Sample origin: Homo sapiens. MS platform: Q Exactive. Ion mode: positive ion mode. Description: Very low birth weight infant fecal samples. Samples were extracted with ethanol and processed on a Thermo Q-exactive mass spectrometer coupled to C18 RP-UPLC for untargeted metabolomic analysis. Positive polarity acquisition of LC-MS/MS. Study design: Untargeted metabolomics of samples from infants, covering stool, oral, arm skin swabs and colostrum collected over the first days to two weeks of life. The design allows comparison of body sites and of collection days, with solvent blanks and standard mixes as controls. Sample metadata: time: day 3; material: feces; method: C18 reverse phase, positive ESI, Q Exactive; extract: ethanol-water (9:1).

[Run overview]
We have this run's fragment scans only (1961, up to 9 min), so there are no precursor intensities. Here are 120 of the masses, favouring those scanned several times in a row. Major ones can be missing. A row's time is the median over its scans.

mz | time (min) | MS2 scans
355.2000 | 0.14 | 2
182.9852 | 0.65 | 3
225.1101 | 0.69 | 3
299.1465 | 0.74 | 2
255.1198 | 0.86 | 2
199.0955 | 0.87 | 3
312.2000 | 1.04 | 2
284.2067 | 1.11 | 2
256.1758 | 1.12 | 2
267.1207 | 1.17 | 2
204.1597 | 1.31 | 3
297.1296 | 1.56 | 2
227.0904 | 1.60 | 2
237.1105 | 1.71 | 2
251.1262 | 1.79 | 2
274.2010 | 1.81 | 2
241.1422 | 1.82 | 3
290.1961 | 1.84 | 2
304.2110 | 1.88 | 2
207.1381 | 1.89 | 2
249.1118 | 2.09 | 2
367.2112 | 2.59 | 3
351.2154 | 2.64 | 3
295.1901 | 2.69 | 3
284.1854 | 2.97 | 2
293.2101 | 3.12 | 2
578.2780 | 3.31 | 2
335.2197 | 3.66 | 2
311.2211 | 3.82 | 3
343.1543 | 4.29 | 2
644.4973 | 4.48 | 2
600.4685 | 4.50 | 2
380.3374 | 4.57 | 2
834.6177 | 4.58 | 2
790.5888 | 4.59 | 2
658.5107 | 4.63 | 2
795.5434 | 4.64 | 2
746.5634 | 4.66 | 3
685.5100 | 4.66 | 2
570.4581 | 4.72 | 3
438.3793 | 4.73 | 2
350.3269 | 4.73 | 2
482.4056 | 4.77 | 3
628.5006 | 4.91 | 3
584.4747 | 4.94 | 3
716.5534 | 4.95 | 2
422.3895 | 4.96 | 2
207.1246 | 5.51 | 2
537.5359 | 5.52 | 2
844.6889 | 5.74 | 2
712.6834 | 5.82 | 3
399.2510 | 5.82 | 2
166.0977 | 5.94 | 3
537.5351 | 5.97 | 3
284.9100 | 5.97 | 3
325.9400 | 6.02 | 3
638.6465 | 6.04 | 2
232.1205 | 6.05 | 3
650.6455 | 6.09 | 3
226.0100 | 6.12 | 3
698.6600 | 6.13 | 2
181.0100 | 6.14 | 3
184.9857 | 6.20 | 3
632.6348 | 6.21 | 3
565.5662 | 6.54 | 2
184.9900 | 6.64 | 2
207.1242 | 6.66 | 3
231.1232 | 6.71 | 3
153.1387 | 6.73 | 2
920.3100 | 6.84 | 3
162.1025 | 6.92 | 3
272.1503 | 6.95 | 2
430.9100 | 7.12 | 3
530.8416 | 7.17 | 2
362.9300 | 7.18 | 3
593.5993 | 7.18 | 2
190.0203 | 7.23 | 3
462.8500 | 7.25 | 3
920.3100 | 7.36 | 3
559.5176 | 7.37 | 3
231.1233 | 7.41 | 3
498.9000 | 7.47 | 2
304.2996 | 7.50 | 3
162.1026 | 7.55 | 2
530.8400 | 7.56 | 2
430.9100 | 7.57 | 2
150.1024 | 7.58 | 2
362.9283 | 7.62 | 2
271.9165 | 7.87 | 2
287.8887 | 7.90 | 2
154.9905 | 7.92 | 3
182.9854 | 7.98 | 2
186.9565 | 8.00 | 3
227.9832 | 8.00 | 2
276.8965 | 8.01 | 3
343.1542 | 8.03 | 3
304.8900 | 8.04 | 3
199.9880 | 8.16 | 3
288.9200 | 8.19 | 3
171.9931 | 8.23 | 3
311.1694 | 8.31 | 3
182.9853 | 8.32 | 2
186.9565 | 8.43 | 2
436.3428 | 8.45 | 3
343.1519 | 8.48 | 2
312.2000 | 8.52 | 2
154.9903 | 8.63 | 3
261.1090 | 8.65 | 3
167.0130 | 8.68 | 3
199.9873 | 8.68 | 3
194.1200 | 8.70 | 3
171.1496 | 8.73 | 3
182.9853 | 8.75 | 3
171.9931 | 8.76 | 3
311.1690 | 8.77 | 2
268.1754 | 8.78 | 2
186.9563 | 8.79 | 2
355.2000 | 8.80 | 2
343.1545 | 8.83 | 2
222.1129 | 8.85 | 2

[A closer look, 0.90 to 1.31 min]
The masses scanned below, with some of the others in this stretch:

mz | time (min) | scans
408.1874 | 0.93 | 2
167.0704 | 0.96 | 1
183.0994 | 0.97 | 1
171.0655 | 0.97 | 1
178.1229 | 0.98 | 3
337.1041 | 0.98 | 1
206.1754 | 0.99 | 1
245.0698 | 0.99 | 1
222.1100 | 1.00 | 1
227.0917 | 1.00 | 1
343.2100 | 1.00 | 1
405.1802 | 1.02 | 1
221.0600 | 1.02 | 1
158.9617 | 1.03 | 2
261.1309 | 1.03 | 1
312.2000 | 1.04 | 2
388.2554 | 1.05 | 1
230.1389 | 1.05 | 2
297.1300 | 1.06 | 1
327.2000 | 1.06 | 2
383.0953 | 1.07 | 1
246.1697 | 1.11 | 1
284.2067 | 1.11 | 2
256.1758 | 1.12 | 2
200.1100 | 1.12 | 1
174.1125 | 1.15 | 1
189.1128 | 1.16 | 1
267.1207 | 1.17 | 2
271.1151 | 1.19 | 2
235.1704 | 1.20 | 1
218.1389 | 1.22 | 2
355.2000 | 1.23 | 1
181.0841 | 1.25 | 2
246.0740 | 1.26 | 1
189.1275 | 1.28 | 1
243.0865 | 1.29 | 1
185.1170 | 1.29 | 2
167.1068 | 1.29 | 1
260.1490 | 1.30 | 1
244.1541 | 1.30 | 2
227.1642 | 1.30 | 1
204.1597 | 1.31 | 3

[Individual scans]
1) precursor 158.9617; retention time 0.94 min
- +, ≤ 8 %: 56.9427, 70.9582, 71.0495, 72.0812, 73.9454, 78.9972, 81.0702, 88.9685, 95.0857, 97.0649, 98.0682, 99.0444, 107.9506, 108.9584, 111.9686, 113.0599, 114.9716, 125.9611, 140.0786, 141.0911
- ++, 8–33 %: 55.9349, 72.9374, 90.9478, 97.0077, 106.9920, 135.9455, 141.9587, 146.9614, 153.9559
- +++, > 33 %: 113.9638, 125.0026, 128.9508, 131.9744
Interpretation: Reads as salt cluster ion. Confidence 0.80.

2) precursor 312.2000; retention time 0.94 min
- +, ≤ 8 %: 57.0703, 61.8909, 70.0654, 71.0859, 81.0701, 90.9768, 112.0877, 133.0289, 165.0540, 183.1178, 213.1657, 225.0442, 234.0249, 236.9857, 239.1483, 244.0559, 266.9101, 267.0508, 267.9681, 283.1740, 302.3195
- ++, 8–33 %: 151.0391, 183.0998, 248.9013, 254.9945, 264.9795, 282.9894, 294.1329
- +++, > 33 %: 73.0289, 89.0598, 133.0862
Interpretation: Ion formula probably C13H30NO7+. This scan alone may not settle the call. Confidence 0.62.
Chance of each structure for C13H26O7 [M+NH4]+: O=CCCOCCOCCOCCOCCOCCO (in silico) 0.09 | OCCOCCOCCOCCOCCOCC1CO1 0.03 | none of these 0.88

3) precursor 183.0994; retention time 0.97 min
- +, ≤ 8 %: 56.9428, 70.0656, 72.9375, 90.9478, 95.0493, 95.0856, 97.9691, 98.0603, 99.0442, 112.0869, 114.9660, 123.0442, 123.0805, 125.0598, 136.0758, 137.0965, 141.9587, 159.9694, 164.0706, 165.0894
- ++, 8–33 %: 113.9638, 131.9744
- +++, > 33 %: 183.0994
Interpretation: Ion formula C6H11N6O+; adduct and structure open. This scan alone may not settle the call.

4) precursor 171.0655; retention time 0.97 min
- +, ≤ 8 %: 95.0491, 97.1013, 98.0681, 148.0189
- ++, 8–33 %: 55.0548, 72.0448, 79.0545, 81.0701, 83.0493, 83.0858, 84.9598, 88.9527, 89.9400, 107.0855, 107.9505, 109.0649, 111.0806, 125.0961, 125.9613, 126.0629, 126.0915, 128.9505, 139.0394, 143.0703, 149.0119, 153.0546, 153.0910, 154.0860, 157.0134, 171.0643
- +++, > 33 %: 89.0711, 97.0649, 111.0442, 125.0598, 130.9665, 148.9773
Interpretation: Mass differences fit H2O to 153.0546, CH2O2 to 125.0598, C2H4O2 to 111.0442, C2H2O3 to 97.0649. C8H11O4+; most likely C8H10O4 as [M+H]+. No structure assigned. Confidence 0.87.

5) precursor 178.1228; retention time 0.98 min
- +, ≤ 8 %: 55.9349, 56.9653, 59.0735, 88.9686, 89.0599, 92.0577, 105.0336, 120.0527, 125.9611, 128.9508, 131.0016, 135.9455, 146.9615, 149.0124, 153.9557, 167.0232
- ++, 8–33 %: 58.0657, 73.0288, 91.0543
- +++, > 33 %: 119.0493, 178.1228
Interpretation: Mass differences fit C3H9N to 119.0493. Tentatively trimethyl(phenacyl)azanium, C[N+](C)(C)CC(=O)c1ccccc1 or a related isomer (C11H16NO, [M]+). Confidence 0.51.
Chance of each structure for C11H16NO [M]+: trimethyl(phenacyl)azanium, C[N+](C)(C)CC(=O)c1ccccc1 0.26 | none of these 0.74

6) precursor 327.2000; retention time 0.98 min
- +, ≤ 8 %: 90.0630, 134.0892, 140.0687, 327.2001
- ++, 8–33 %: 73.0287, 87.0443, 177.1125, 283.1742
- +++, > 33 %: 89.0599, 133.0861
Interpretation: [M+H]+ of C14H30O8; best candidate, uncertain: heptaethylene glycol, OCCOCCOCCOCCOCCOCCOCCO. Confidence 0.59. Likely class: Organooxygen compounds.
Chance of each structure for C14H30O8 [M+H]+: heptaethylene glycol, OCCOCCOCCOCCOCCOCCOCCO 0.59 | none of these 0.41

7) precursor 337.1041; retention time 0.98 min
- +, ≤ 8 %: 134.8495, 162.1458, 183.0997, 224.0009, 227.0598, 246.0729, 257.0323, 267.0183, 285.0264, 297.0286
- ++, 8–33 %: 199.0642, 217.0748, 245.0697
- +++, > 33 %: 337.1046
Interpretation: Ion formula probably C18H18NaO5+. This scan alone may not settle the call.

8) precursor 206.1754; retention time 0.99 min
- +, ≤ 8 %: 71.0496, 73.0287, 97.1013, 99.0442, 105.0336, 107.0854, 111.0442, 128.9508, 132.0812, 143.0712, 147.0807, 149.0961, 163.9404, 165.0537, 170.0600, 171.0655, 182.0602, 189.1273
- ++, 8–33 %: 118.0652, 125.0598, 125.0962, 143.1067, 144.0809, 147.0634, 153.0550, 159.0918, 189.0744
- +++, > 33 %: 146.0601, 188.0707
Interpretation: Ion formula C10H24NO3+; adduct and structure open. This scan alone may not settle the call. Some main peaks are unassigned, so the spectrum may be mixed.

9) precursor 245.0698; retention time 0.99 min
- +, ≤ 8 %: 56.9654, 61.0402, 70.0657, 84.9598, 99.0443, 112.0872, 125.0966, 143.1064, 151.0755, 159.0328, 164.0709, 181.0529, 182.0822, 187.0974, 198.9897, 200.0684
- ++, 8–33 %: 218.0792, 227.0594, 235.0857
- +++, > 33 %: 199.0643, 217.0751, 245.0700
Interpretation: Reads as metal adduct ion. Confidence 0.85.

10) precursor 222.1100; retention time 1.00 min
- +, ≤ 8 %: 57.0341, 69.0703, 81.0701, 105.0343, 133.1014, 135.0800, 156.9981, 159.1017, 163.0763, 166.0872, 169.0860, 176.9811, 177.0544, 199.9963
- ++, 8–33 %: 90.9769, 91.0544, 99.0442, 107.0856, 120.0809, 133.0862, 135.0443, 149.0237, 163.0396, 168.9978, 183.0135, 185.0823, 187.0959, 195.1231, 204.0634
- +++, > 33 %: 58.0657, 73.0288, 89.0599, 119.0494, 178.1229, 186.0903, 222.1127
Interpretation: Assigned ions: 186.0903 C12H12NO+, 178.1229 C11H16NO+, 119.0494 C8H7O+, 99.0442 C5H7O2+, 73.0288 C3H5O2+, 58.0657 C3H8N+. C12H16NO3+; most likely C12H15NO3 as [M+H]+. No structure assigned. Confidence 0.85.

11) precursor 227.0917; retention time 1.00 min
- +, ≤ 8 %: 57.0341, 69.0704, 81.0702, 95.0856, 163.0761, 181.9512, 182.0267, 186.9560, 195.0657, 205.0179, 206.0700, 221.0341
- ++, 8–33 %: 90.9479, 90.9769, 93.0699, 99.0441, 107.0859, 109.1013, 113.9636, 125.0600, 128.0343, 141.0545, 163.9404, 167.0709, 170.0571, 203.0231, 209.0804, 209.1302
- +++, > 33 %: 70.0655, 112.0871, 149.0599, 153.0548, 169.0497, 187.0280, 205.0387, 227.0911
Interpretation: Mass differences fit H2O to 209.0804, C2H4O2 to 167.0709. Low-mass fragments fit 109.1013 C8H13+, 107.0859 C8H11+, 93.0699 C7H9+, 81.0702 C6H9+, 70.0655 C4H8N+. Often a marker: 70.0655 (proline immonium); isomers are possible. No confident formula. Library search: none.

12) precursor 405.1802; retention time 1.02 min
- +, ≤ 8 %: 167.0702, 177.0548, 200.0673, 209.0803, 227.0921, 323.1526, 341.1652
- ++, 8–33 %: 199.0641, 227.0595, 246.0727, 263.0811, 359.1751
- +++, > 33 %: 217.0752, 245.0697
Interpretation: Mass differences fit CH2O2 to 359.1751. Candidate ion formulas, none certain: C16H29N4O6S+, score 0.10. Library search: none.

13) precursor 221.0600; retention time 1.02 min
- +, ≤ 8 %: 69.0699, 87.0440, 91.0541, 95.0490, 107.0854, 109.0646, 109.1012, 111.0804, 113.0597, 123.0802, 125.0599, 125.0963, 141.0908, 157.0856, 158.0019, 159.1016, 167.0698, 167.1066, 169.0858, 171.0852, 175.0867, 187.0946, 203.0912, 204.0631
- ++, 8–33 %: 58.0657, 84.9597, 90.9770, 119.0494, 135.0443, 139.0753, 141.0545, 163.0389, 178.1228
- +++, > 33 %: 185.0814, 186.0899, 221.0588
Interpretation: Fragments: 185.0814 C10H9N4+, 91.0541 C7H7+. C10H10ClN4+; most likely C10H9ClN4 as [M+H]+. No structure assigned.

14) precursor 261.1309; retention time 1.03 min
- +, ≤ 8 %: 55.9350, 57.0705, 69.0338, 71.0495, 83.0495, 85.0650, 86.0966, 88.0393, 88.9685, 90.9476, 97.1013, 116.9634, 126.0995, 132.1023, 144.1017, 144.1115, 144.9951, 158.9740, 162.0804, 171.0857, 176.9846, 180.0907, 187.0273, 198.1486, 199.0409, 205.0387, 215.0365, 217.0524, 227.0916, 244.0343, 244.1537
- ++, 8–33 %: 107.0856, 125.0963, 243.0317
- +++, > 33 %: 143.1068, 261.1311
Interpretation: [M+Na]+ of C10H22O6, probably pentaethylene glycol, OCCOCCOCCOCCOCCO. Confidence 0.83. Likely class: Organooxygen compounds. This ion alone may not settle the call.

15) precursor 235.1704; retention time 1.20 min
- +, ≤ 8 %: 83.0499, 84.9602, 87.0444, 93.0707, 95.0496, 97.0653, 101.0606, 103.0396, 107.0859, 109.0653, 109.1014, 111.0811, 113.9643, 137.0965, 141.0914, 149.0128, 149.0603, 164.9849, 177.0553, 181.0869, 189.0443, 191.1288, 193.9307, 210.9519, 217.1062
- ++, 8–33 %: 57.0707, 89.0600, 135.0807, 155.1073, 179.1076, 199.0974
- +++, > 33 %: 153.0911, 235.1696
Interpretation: Fragments: 179.1076 C11H15O2+, 155.1073 C9H15O2+, 153.0911 C9H13O2+. C15H23O2+; most likely C15H22O2 as [M+H]+. No structure assigned. Confidence 0.91.

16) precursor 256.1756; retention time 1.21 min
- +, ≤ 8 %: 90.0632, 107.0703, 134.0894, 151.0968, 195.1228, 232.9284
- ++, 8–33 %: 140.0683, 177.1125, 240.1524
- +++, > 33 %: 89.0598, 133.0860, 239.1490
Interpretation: C10H22O6, seen as [M+NH4]+; assigned to pentaethylene glycol, OCCOCCOCCOCCOCCO. Confidence 0.90. Likely class: Organooxygen compounds.
Chance of each structure for C10H22O6 [M+NH4]+: pentaethylene glycol, OCCOCCOCCOCCOCCO 0.90 | none of these 0.10

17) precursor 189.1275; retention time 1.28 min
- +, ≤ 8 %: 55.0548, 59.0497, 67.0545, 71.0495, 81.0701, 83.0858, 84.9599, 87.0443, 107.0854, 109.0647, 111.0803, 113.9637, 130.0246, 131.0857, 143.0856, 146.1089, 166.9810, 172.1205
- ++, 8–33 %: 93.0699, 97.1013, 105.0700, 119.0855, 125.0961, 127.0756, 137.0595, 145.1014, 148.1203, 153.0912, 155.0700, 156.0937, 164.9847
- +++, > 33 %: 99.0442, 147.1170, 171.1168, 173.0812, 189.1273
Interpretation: Ion formula C13H17O+; adduct and structure open. Confidence 0.93.

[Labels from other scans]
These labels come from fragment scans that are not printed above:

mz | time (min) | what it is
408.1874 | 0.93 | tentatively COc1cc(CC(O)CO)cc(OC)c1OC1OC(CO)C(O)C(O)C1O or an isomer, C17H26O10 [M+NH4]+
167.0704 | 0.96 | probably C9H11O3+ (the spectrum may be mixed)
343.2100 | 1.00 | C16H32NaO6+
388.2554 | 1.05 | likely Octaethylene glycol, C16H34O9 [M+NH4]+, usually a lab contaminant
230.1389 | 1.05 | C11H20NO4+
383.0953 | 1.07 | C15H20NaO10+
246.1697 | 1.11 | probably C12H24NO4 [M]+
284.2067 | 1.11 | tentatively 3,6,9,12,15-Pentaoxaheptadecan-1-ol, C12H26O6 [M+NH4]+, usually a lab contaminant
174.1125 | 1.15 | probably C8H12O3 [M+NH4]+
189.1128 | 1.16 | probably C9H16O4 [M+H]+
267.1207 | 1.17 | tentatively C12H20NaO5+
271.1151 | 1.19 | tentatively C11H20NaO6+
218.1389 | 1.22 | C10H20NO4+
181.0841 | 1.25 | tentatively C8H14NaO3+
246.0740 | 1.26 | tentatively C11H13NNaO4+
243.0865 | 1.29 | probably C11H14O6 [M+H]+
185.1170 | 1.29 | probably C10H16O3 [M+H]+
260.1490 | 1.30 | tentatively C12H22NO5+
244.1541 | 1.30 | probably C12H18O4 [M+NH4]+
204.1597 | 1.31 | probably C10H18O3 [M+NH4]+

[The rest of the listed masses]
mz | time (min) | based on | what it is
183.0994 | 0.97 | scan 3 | probably C6H11N6O+
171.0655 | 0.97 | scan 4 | probably C8H10O4 [M+H]+
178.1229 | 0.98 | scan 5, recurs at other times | tentatively trimethyl(phenacyl)azanium or an isomer, C11H16NO [M]+ (perhaps background, or a peak's tail)
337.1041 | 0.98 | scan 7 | tentatively C18H18NaO5+
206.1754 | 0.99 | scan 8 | probably C10H24NO3+ (the spectrum may be mixed)
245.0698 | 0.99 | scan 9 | probably a metal adduct ion
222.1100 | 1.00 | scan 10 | probably C12H15NO3 [M+H]+
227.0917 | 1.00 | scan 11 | unknown
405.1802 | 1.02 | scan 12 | unknown
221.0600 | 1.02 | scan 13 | probably C10H9ClN4 [M+H]+
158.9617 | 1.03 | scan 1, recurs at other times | probably a salt cluster ion (perhaps background, or a peak's tail)
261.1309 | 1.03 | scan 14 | likely pentaethylene glycol, C10H22O6 [M+Na]+, usually a lab contaminant
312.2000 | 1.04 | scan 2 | tentatively C13H30NO7+
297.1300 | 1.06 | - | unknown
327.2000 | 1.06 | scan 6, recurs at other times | tentatively heptaethylene glycol, C14H30O8 [M+H]+, usually a lab contaminant (perhaps background, or a peak's tail)
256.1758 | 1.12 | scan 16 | pentaethylene glycol, C10H22O6 [M+NH4]+, usually a lab contaminant
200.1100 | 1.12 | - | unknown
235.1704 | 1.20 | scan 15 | probably C15H22O2 [M+H]+
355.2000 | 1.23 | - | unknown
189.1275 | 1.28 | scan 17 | C13H17O+
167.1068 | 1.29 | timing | probably [M+H-H2O]+ of the molecule that gives 185.1170 (C10H16O3)
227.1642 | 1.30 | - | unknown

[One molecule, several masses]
- At 1.29 min, 2 masses probably come from one molecule, C10H16O3: 185.1170 [M+H]+ and 167.1068 [M+H-H2O]+.